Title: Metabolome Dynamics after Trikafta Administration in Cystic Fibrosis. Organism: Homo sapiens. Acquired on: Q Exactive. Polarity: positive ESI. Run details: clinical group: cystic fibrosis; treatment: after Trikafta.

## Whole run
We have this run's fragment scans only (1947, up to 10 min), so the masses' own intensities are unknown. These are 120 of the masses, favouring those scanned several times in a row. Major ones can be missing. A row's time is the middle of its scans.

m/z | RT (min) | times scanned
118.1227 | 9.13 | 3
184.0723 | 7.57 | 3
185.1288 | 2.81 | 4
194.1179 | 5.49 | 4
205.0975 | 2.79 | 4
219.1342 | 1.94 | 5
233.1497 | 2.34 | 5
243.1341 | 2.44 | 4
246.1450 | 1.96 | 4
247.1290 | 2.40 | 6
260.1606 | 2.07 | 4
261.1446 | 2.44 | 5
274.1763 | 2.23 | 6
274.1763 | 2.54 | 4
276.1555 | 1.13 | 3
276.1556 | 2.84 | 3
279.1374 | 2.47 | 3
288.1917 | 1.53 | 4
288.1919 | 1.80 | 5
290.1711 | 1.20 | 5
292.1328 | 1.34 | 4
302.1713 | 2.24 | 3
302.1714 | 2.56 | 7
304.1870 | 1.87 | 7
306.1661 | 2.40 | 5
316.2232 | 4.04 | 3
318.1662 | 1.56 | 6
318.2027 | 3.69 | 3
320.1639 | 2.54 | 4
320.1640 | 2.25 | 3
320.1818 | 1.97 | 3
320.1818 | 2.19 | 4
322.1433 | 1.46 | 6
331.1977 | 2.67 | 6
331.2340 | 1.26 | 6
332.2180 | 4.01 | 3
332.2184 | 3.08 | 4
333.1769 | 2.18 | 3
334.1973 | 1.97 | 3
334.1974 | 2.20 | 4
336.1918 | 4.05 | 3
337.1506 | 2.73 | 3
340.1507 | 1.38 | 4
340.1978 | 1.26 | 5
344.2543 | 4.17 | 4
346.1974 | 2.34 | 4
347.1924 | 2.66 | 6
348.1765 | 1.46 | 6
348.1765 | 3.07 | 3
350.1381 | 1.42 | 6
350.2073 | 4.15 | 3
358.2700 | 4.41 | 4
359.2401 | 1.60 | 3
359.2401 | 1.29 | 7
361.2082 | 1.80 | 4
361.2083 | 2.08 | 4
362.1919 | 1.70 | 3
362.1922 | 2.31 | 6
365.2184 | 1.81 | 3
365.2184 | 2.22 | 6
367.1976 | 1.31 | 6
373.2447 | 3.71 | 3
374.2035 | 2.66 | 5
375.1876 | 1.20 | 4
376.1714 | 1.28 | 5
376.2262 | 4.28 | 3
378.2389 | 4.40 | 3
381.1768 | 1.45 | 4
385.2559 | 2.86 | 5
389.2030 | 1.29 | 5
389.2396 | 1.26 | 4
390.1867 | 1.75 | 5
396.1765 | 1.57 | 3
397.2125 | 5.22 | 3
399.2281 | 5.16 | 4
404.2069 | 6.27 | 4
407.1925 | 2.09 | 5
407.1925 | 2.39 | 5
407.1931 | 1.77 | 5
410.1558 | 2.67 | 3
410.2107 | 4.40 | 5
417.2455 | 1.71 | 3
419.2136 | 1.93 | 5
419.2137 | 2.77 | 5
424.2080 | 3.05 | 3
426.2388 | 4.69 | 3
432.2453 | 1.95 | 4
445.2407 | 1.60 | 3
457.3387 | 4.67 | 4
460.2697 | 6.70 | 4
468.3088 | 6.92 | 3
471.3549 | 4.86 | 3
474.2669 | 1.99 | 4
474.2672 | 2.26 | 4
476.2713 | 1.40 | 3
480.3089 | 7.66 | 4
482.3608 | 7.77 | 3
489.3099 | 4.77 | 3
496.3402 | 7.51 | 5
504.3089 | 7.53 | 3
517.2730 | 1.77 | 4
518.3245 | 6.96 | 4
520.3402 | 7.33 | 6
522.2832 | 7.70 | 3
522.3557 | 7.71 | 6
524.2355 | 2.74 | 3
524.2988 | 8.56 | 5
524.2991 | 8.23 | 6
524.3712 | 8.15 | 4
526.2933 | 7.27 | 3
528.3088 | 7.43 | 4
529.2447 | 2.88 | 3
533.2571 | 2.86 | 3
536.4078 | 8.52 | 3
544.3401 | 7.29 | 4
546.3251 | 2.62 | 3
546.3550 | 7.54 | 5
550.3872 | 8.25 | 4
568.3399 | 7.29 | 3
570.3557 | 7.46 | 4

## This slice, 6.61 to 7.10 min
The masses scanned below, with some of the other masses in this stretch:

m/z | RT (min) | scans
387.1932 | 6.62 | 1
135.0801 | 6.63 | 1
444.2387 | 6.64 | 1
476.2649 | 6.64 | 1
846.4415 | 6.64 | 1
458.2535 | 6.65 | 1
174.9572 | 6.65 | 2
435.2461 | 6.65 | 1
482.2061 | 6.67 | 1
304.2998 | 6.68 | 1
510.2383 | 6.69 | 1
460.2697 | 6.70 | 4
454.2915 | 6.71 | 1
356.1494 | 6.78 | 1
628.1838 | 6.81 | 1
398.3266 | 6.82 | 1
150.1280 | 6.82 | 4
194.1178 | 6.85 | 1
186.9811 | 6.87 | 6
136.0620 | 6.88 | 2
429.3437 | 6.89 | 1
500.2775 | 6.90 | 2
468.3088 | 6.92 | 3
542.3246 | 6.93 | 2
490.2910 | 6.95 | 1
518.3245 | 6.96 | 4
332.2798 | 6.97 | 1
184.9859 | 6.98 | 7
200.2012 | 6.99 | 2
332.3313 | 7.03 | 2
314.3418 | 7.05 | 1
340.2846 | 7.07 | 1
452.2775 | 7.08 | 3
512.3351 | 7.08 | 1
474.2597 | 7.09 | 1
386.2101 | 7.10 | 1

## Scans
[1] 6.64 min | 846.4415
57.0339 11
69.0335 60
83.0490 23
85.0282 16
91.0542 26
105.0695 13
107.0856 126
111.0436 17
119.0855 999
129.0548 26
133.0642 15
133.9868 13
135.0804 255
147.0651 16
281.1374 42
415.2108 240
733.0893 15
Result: Low-mass fragments fit 135.0804 C9H11O+, 119.0855 C9H11+, 107.0856 C8H11+, 69.0335 C4H5O+.

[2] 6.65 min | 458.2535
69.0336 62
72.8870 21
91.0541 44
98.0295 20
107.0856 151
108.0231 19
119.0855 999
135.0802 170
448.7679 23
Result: Ion formula probably C26H36NO6+. Another ion of the same compound would help confirm this.
Peak assignments:
  m/z 69.0336 C4H5O+
  m/z 91.0541 C7H7+
  m/z 107.0856 C8H11+
  m/z 119.0855 C9H11+
  m/z 135.0802 C9H11O+

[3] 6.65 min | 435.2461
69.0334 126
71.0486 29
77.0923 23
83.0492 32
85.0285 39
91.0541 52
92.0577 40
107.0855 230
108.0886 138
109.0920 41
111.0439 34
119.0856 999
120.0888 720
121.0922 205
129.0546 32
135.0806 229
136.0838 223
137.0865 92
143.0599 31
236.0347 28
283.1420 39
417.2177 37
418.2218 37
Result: Tentative formulas, best first: C19H39N4O3S2+ 0.21. Low-mass fragments fit 135.0806 C9H11O+, 119.0856 C9H11+, 107.0855 C8H11+, 91.0541 C7H7+, 69.0334 C4H5O+.

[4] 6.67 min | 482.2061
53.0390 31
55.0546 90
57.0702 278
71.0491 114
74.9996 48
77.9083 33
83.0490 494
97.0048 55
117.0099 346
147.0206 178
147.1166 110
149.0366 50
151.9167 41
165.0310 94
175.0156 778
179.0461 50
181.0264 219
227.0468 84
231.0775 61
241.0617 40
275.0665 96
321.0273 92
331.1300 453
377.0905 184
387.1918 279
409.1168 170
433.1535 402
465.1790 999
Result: Ion formula probably C20H38NO8P2+.
Peak assignments:
  m/z 55.0546 C4H7+
  m/z 57.0702 C4H9+
  m/z 71.0491 C4H7O+
  m/z 83.0490 C5H7O+
  m/z 97.0048 CH6O3P+
  m/z 147.0206 C5H8O3P+
  m/z 147.1166 C11H15+
  m/z 149.0366 C5H10O3P+
  m/z 165.0310 C5H10O4P+
  m/z 175.0156 C6H8O4P+
  m/z 179.0461 C6H12O4P+
  m/z 181.0264 C5H10O5P+
  m/z 227.0468 C10H12O4P+
  m/z 231.0775 C10H16O4P+
  m/z 241.0617 C11H14O4P+
  m/z 409.1168 C16H27O8P2+ (loss of C4H11N)
  m/z 433.1535 C19H31O7P2+
  m/z 465.1790 C20H35O8P2+ (loss of NH3)

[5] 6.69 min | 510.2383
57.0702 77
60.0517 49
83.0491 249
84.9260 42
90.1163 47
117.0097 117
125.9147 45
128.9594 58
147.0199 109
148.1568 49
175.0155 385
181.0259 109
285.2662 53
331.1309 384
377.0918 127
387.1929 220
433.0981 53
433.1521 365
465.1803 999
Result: Precursor loses C2H7N to 465.1803. Low-mass fragments fit 83.0491 C5H7O+, 57.0702 C4H9+.

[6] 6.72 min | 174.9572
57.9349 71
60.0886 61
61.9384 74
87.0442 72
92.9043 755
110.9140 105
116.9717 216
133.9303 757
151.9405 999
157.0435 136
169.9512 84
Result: Reads as inorganic or metal-containing ion.

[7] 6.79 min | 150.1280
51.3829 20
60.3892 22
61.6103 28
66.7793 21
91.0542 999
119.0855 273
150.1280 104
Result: Ion formula C10H16N+; adduct and structure open. Class: Benzene and substituted derivatives.
Peak assignments:
  m/z 91.0542 C7H7+ (loss of C3H9N)
  m/z 119.0855 C9H11+ (loss of CH5N)
  m/z 150.1280 C10H16N+ precursor

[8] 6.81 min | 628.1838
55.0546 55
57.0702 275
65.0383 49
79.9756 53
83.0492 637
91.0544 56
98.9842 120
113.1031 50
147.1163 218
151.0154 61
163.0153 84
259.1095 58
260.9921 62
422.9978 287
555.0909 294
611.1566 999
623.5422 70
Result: Precursor loses NH3 to 611.1566. Low-mass fragments fit 147.1163 C11H15+, 91.0544 C7H7+, 83.0492 C5H7O+, 57.0702 C4H9+, 55.0546 C4H7+.

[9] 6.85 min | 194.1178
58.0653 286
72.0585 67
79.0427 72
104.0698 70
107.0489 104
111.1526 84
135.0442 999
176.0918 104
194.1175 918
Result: Tentatively (4-carboxyphenyl)methyl-trimethylazanium, C[N+](C)(C)Cc1ccc(C(=O)O)cc1 (C11H16NO2, [M]+).
Peak assignments:
  m/z 58.0653 C3H8N+
  m/z 104.0698 C4H10NO2+ (loss of C7H6)
  m/z 107.0489 C7H7O+ (loss of C4H9NO)
  m/z 135.0442 C8H7O2+ (loss of C3H9N)
  m/z 194.1175 C11H16NO2+ precursor
Structure candidates for C11H16NO2 [M]+, most likely first:
  (4-carboxyphenyl)methyl-trimethylazanium, C[N+](C)(C)Cc1ccc(C(=O)O)cc1, p=0.56
  (3-carboxyphenyl)methyl-trimethylazanium, C[N+](C)(C)Cc1cccc(C(=O)O)c1, p=0.06
  something else, p=0.38

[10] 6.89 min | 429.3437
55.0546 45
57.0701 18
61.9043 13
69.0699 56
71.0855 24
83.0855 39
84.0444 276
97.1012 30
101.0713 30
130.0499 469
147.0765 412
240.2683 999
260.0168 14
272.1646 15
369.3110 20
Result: Low-mass fragments fit 147.0765 C5H11N2O3+, 130.0499 C5H8NO3+, 84.0444 C4H6NO+, 69.0699 C5H9+.

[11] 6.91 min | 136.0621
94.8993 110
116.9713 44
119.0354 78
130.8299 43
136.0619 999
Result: Ion formula probably C5H6N5+.

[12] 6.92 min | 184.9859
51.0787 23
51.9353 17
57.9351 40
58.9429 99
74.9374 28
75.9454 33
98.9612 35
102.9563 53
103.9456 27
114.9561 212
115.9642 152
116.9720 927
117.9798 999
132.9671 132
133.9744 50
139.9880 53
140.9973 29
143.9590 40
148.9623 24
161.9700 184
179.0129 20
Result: Reads as inorganic or metal-containing ion.

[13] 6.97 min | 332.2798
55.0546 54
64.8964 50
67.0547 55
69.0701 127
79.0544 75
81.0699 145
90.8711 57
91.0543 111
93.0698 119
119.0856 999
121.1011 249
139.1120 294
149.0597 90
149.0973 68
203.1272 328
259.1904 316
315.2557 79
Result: Tentatively Dibutyl sebacate, CCCCOC(=O)CCCCCCCCC(=O)OCCCC (C18H34O4, [M+NH4]+). Class: Fatty Acyls.
Peak assignments:
  m/z 55.0546 C4H7+
  m/z 67.0547 C5H7+
  m/z 69.0701 C5H9+
  m/z 79.0544 C6H7+
  m/z 81.0699 C6H9+
  m/z 91.0543 C7H7+
  m/z 93.0698 C7H9+
  m/z 119.0856 C9H11+
  m/z 121.1011 C9H13+
  m/z 139.1120 C9H15O+
  m/z 203.1272 C10H19O4+
  m/z 259.1904 C14H27O4+ (loss of C4H11N)
Structure candidates for C18H34O4 [M+NH4]+, most likely first:
  Dibutyl sebacate, CCCCOC(=O)CCCCCCCCC(=O)OCCCC, p=0.70
  10-octoxy-10-oxodecanoic acid, CCCCCCCCOC(=O)CCCCCCCCC(=O)O, p=0.05
  ditert-butyl decanedioate, CC(C)(C)OC(=O)CCCCCCCCC(=O)OC(C)(C)C, p=0.03
  something else, p=0.22

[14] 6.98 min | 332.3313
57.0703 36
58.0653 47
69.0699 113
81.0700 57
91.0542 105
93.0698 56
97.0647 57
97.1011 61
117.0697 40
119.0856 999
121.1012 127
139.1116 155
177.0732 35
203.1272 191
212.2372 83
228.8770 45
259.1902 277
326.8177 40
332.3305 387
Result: Likely dodecyl-[(4-ethylphenyl)methyl]-dimethylazanium, CCCCCCCCCCCC[N+](C)(C)Cc1ccc(CC)cc1 or a close isomer (C23H42N, [M]+). Class: Benzene and substituted derivatives.
Peak assignments:
  m/z 58.0653 C3H8N+
  m/z 69.0699 C5H9+
  m/z 81.0700 C6H9+
  m/z 91.0542 C7H7+
  m/z 93.0698 C7H9+
  m/z 97.1011 C7H13+
  m/z 119.0856 C9H11+
  m/z 121.1012 C9H13+
  m/z 212.2372 C14H30N+
  m/z 332.3305 C23H42N+ precursor

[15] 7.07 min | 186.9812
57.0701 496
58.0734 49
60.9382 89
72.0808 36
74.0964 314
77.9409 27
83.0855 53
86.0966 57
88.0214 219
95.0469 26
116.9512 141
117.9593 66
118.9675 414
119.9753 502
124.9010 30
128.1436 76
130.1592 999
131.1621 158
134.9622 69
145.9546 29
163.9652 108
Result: Reads as inorganic or metal-containing ion. This scan alone may not settle the call.

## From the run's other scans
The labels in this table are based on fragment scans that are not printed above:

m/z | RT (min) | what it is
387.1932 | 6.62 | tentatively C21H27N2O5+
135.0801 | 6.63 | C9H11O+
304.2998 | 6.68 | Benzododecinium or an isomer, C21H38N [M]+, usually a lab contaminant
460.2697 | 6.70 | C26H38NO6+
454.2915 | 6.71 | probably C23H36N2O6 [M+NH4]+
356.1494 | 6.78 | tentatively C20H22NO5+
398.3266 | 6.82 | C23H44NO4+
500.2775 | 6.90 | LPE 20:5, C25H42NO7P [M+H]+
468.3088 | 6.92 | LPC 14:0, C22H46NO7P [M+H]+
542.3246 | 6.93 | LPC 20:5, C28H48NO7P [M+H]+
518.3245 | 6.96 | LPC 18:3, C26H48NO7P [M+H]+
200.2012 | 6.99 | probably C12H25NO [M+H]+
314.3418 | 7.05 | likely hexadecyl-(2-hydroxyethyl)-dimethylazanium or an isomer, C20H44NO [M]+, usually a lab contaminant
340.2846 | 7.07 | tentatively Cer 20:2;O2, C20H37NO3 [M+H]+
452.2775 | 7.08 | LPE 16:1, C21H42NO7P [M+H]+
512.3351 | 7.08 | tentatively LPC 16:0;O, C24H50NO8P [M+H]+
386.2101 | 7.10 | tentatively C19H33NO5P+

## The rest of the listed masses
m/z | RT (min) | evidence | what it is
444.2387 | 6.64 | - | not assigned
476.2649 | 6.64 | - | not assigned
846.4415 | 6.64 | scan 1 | not assigned
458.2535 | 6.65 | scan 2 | tentatively C26H36NO6+
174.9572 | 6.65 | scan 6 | probably an inorganic or metal-containing ion
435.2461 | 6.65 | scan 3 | not assigned
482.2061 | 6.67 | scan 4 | tentatively C20H38NO8P2+
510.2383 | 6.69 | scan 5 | not assigned
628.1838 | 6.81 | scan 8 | not assigned
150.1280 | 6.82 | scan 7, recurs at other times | C10H16N+ (perhaps background, or a peak's tail)
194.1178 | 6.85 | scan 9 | tentatively (4-carboxyphenyl)methyl-trimethylazanium, C11H16NO2 [M]+, usually a lab contaminant
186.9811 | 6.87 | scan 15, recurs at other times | probably an inorganic or metal-containing ion (perhaps background, or a peak's tail)
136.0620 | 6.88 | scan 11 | tentatively C5H6N5+
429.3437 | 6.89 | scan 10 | not assigned
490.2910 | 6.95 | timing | probably [M+Na]+ of the molecule that gives 468.3088 (LPC 14:0)
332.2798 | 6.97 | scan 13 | tentatively Dibutyl sebacate, C18H34O4 [M+NH4]+, usually a lab contaminant
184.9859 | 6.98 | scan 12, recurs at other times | probably an inorganic or metal-containing ion (perhaps background, or a peak's tail)
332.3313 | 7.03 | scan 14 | likely dodecyl-[(4-ethylphenyl)methyl]-dimethylazanium or an isomer, C23H42N [M]+, usually a lab contaminant
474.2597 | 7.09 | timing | probably [M+Na]+ of the molecule that gives 452.2775 (LPE 16:1)

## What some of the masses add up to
- At 6.92 min, 2 masses probably come from one molecule, LPC 14:0 (C22H46NO7P): 468.3088 [M+H]+ and 490.2910 [M+Na]+.
- At 7.08 min, 2 masses probably come from one molecule, LPE 16:1 (C21H42NO7P): 452.2775 [M+H]+ and 474.2597 [M+Na]+.